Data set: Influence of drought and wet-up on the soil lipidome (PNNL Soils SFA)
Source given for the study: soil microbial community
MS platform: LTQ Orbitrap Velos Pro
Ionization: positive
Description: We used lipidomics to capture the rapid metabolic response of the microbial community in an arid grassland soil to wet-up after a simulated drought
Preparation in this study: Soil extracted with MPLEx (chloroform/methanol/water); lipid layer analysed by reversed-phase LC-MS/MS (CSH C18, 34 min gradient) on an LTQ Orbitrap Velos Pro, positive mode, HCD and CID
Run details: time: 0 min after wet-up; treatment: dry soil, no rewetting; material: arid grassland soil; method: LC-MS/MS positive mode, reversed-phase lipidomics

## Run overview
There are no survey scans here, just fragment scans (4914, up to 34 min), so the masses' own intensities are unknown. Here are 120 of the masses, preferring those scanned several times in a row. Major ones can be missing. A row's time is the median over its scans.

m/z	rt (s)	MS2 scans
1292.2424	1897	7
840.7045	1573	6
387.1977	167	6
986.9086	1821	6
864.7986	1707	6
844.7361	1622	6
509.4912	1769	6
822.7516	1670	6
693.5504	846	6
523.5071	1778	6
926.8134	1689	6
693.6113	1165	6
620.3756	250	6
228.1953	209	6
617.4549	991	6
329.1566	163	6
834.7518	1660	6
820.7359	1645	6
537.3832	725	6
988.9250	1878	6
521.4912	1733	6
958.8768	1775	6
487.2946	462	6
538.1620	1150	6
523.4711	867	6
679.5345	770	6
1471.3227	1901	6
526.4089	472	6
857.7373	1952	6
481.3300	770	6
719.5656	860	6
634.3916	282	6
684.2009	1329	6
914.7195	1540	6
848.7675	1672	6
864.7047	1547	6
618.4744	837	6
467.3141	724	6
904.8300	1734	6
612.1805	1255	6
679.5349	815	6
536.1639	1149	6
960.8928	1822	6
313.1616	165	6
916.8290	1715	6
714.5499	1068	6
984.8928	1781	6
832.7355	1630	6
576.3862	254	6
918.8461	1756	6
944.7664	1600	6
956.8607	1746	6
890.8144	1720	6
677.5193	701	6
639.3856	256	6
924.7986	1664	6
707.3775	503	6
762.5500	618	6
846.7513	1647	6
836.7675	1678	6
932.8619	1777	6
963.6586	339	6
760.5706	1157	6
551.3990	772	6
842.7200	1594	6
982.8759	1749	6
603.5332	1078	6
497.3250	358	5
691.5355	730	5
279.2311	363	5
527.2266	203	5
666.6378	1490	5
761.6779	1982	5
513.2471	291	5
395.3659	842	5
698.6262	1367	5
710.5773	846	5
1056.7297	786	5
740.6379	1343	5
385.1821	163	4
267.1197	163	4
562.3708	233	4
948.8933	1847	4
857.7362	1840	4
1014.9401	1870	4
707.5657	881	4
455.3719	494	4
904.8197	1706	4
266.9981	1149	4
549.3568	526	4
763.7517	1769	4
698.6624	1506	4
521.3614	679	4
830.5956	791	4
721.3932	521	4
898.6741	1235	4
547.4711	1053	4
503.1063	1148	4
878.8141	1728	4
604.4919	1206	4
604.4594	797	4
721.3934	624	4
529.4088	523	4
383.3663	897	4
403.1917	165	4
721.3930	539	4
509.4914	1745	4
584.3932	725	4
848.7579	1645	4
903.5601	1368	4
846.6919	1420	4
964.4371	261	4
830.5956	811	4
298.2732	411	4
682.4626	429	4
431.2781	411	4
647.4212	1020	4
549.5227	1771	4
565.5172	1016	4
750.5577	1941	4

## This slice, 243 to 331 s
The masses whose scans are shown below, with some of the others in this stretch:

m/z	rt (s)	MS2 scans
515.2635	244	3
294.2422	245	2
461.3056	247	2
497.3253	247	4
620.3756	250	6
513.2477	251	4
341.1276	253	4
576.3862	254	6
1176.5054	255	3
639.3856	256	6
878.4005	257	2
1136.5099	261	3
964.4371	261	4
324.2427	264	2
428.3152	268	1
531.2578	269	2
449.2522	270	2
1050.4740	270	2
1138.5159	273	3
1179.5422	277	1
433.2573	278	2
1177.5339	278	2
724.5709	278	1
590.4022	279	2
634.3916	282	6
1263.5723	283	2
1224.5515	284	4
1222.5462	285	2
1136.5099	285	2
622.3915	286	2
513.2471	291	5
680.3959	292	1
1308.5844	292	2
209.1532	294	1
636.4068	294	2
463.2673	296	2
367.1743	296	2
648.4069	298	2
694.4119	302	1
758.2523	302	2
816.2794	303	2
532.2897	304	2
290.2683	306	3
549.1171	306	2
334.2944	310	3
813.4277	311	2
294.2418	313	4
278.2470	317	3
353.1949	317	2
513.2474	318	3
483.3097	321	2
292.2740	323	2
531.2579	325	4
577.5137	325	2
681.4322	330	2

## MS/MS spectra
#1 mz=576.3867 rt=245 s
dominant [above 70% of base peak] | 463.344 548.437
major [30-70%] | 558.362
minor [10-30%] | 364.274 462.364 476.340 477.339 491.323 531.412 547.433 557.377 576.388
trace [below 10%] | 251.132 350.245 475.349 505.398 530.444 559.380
Best ion formula, uncertain: C29H50N7O5+. This scan alone may not settle the call.

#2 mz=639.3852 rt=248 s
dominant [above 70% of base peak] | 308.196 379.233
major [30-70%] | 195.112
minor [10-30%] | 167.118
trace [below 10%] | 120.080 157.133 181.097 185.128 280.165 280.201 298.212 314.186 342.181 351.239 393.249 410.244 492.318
Best ion formula, uncertain: C34H51N6O6+. Confidence 0.82. Likely class: Carboxylic acids and derivatives.
Peak formulas, by exact mass: m/z 120.080 C8H10N+; m/z 167.118 C9H15N2O+; m/z 185.128 C9H17N2O2+; m/z 195.112 C10H15N2O2+; m/z 280.165 C14H22N3O3+; m/z 308.196 C16H26N3O3+; m/z 351.239 C18H31N4O3+; m/z 379.233 C19H31N4O4+; m/z 393.249 C20H33N4O4+

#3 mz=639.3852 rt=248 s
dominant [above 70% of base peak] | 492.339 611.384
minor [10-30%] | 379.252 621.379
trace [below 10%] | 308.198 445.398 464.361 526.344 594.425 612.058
Best ion formula, uncertain: C34H51N6O6+. This scan alone may not settle the call.

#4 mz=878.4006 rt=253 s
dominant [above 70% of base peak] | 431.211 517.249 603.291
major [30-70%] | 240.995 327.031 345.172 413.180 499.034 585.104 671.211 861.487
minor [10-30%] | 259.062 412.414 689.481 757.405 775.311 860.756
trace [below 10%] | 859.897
Best ion formula, uncertain: C40H64NO20+. This ion alone may not settle the call.

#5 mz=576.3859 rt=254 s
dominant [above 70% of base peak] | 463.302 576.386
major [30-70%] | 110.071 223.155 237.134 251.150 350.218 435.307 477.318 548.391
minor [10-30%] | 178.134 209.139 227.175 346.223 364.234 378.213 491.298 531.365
Likely formula C29H49N7O5 ([M+H]+, ion C29H50N7O5+). Confidence 0.88. Likely class: Carboxylic acids and derivatives.
Peak formulas, by exact mass: m/z 110.071 C5H8N3+; m/z 178.134 C10H16N3+; m/z 209.139 C10H17N4O+; m/z 223.155 C11H19N4O+; m/z 227.175 C12H23N2O2+; m/z 237.134 C11H17N4O2+; m/z 251.150 C12H19N4O2+; m/z 346.223 C18H28N5O2+; m/z 350.218 C17H28N5O3+; m/z 364.234 C18H30N5O3+; m/z 378.213 C18H28N5O4+; m/z 463.302 C23H39N6O4+; m/z 477.318 C24H41N6O4+; m/z 491.298 C24H39N6O5+; m/z 531.365 C28H47N6O4+; m/z 548.391 C28H50N7O4+; m/z 576.386 C29H50N7O5+ precursor

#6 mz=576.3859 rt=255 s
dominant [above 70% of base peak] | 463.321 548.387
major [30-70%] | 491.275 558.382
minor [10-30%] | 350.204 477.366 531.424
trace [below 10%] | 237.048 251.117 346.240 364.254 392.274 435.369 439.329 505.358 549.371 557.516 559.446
Best ion formula, uncertain: C29H50N7O5+. This scan alone may not settle the call.

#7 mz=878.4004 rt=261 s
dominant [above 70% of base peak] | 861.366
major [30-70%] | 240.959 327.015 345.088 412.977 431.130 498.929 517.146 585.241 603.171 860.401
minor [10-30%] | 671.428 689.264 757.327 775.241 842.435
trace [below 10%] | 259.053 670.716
Best ion formula, uncertain: C40H64NO20+. This ion alone may not settle the call.

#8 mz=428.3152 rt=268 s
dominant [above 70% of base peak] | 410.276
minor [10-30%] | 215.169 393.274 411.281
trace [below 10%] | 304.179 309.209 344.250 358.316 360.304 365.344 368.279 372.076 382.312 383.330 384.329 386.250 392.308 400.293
Best ion formula, uncertain: C27H42NO3+. This scan alone may not settle the call. Some main peaks are unassigned, so the spectrum may be mixed.

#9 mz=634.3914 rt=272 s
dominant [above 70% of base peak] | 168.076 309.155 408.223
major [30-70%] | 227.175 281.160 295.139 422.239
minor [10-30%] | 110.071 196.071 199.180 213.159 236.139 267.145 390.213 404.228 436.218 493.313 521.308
Likely formula C31H51N7O7 ([M+H]+, ion C31H52N7O7+). Confidence 0.71.
Peak formulas, by exact mass: m/z 110.071 C5H8N3+; m/z 168.076 C7H10N3O2+; m/z 196.071 C8H10N3O3+; m/z 199.180 C11H23N2O+; m/z 213.159 C11H21N2O2+; m/z 227.175 C12H23N2O2+; m/z 236.139 C12H18N3O2+; m/z 267.145 C12H19N4O3+; m/z 281.160 C13H21N4O3+; m/z 295.139 C13H19N4O4+; m/z 309.155 C14H21N4O4+; m/z 390.213 C19H28N5O4+; m/z 404.228 C20H30N5O4+; m/z 408.223 C19H30N5O5+; m/z 422.239 C20H32N5O5+; m/z 436.218 C20H30N5O6+; m/z 521.308 C25H41N6O6+

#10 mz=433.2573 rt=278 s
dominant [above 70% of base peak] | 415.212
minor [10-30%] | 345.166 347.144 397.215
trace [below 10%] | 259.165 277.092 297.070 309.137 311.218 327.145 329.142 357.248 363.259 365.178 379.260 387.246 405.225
Composition C25H37O6+; not identified further. This scan alone may not settle the call. Some main peaks are unassigned, so the spectrum may be mixed.

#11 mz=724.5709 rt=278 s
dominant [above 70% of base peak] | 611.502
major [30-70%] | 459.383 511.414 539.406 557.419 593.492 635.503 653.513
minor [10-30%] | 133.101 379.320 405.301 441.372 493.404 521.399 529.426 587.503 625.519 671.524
By mass alone: 133.101 C10H13+.

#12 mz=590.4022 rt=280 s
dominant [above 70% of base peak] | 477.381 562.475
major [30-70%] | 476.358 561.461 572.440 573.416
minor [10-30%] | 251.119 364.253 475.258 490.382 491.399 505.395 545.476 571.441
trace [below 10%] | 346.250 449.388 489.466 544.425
Composition C30H52N7O5+; not identified further. This scan alone may not settle the call.

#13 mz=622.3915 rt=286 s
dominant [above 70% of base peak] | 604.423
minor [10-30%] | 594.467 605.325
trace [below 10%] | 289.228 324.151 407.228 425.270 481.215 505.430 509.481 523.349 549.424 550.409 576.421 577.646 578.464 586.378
Composition C30H52N7O7+; not identified further. This scan alone may not settle the call. Some main peaks are unassigned, so the spectrum may be mixed.

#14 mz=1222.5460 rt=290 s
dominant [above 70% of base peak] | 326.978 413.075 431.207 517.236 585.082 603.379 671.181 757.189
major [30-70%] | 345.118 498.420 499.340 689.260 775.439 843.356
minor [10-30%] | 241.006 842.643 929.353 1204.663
Best ion formula, uncertain: C56H88NO28+. This ion alone may not settle the call. Confidence 0.65.
Peak formulas, by exact mass: m/z 345.118 C15H21O9+; m/z 413.075 C10H21O17+; m/z 431.207 C24H31O7+; m/z 498.420 C37H54+•; m/z 499.340 C31H47O5+; m/z 517.236 C35H33O4+

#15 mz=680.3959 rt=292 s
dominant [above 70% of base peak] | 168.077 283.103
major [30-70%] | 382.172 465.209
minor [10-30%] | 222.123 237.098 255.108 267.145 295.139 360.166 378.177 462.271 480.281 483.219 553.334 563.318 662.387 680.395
Neutral losses: H2O to 662.387.

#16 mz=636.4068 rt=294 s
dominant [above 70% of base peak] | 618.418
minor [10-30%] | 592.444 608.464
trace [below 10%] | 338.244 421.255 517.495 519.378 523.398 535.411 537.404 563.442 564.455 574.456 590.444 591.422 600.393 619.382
Best ion formula, uncertain: C31H54N7O7+. This scan alone may not settle the call. Some main peaks are unassigned, so the spectrum may be mixed.

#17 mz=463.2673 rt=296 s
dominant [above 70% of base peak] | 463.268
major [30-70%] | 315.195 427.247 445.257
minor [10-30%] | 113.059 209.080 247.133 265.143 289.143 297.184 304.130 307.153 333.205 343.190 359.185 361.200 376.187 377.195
Composition C26H39O7+; not identified further. Confidence 0.92.
Peak formulas, by exact mass: m/z 113.059 C6H9O2+; m/z 209.080 C11H13O4+; m/z 247.133 C15H19O3+; m/z 265.143 C15H21O4+; m/z 289.143 C17H21O4+; m/z 297.184 C20H25O2+; m/z 304.130 C17H20O5+•; m/z 307.153 C17H23O5+; m/z 315.195 C20H27O3+; m/z 333.205 C20H29O4+; m/z 343.190 C21H27O4+; m/z 359.185 C21H27O5+; m/z 361.200 C21H29O5+; m/z 376.187 C21H28O6+•; m/z 377.195 C21H29O6+; m/z 427.247 C26H35O5+; m/z 445.257 C26H37O6+; m/z 463.268 C26H39O7+ precursor

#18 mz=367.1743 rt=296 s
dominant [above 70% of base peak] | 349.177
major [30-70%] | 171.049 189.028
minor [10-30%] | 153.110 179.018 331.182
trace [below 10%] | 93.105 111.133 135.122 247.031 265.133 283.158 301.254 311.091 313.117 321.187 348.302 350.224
Best ion formula, uncertain: C19H27O7+. This scan alone may not settle the call. Some main peaks are unassigned, so the spectrum may be mixed.

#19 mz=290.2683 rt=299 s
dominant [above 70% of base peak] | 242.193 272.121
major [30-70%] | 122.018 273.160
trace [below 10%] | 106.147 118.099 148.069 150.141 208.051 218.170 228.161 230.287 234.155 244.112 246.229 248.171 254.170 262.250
Best ion formula, uncertain: C16H36NO3+. Some main peaks are unassigned, so the spectrum may be mixed.

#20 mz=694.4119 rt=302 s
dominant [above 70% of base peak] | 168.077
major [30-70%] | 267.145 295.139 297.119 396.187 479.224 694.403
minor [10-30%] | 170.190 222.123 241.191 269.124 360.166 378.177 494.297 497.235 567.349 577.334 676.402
Best ion formula, uncertain: C33H56N7O9+. Confidence 0.51.
Peak formulas, by exact mass: m/z 168.077 C7H10N3O2+; m/z 170.190 C11H24N+; m/z 222.123 C11H16N3O2+; m/z 241.191 C13H25N2O2+; m/z 267.145 C12H19N4O3+; m/z 269.124 C11H17N4O4+; m/z 295.139 C13H19N4O4+; m/z 297.119 C12H17N4O5+; m/z 360.166 C17H22N5O4+; m/z 396.187 C17H26N5O6+; m/z 494.297 C24H40N5O6+; m/z 497.235 C21H33N6O8+; m/z 676.402 C33H54N7O8+; m/z 694.403 C33H56N7O9+ precursor

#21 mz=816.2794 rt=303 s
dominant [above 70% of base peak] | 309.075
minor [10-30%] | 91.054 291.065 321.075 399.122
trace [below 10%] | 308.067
Best ion formula, uncertain: C50H42NO10+. Confidence 0.67.
Peak formulas, by exact mass: m/z 91.054 C7H7+; m/z 291.065 C18H11O4+; m/z 309.075 C18H13O5+; m/z 321.075 C19H13O5+; m/z 399.122 C25H19O5+
Structure candidates for C50H38O10 [M+NH4]+, most likely first: O=C(Cc1ccccc1)Oc1c(OC(=O)Cc2ccccc2)c(-c2ccc(O)cc2)c(OC(=O)Cc2ccccc2)c(OC(=O)Cc2ccccc2)c1-c1ccc(O)cc1 0.45; none of these 0.55

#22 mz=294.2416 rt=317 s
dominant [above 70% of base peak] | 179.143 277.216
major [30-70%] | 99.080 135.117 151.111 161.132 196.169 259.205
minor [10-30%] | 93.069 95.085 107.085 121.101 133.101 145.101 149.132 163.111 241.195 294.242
Composition C18H32NO2+; not identified further. Confidence 0.99.
Peak formulas, by exact mass: m/z 93.069 C7H9+; m/z 95.085 C7H11+; m/z 99.080 C6H11O+; m/z 107.085 C8H11+; m/z 121.101 C9H13+; m/z 133.101 C10H13+; m/z 135.117 C10H15+; m/z 145.101 C11H13+; m/z 149.132 C11H17+; m/z 151.111 C10H15O+; m/z 161.132 C12H17+; m/z 163.111 C11H15O+; m/z 179.143 C12H19O+; m/z 196.169 C12H22NO+; m/z 241.195 C18H25+; m/z 259.205 C18H27O+; m/z 277.216 C18H29O2+; m/z 294.242 C18H32NO2+ precursor

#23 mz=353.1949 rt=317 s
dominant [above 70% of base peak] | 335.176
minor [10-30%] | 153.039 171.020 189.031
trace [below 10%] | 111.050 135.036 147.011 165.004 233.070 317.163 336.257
Composition C19H29O6+; not identified further. This scan alone may not settle the call. Some main peaks are unassigned, so the spectrum may be mixed.

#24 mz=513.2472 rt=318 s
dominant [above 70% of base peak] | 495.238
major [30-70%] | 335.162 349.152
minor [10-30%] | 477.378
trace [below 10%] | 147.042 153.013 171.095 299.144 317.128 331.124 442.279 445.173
Neutral losses: H2O to 495.238.

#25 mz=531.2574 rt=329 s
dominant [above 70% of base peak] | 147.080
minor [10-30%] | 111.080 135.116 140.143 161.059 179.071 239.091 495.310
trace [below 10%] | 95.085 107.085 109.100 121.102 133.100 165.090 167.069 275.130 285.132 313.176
By mass alone: 140.143 C9H18N+, 135.116 C10H15+, 133.100 C10H13+, 111.080 C7H11O+, 109.100 C8H13+, 107.085 C8H11+, 95.085 C7H11+.

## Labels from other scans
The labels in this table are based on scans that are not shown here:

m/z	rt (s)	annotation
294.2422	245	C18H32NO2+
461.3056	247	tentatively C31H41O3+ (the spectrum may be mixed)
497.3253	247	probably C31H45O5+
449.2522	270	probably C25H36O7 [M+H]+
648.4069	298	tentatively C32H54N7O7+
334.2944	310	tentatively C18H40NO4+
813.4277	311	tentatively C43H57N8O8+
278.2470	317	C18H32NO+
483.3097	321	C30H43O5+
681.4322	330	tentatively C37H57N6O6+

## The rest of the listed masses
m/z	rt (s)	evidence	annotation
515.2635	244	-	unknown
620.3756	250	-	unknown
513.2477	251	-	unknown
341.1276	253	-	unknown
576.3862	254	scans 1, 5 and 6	probably C29H49N7O5 [M+H]+
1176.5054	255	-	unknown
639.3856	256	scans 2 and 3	tentatively C34H51N6O6+
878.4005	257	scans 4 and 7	tentatively C40H64NO20+
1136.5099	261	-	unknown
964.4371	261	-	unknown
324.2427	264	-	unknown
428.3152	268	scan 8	tentatively C27H42NO3+ (the spectrum may be mixed)
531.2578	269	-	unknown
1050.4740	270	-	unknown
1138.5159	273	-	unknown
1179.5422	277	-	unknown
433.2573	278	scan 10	probably C25H37O6+ (the spectrum may be mixed)
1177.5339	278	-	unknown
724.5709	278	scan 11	unknown
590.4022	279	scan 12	probably C30H52N7O5+
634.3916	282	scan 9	probably C31H51N7O7 [M+H]+
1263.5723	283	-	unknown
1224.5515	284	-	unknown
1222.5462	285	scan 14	tentatively C56H88NO28+
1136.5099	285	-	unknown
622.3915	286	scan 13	probably C30H52N7O7+ (the spectrum may be mixed)
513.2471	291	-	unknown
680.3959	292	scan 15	unknown
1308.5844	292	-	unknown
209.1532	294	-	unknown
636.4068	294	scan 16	tentatively C31H54N7O7+ (the spectrum may be mixed)
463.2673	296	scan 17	C26H39O7+
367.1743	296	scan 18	tentatively C19H27O7+ (the spectrum may be mixed)
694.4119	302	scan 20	tentatively C33H56N7O9+
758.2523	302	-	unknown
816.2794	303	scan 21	tentatively C50H42NO10+
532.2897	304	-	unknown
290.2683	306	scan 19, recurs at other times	tentatively C16H36NO3+ (the spectrum may be mixed) (perhaps background, or a peak's tail)
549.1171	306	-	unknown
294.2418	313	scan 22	C18H32NO2+
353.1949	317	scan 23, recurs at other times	probably C19H29O6+ (the spectrum may be mixed) (perhaps background, or a peak's tail)
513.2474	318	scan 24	unknown
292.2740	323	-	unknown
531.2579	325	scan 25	unknown
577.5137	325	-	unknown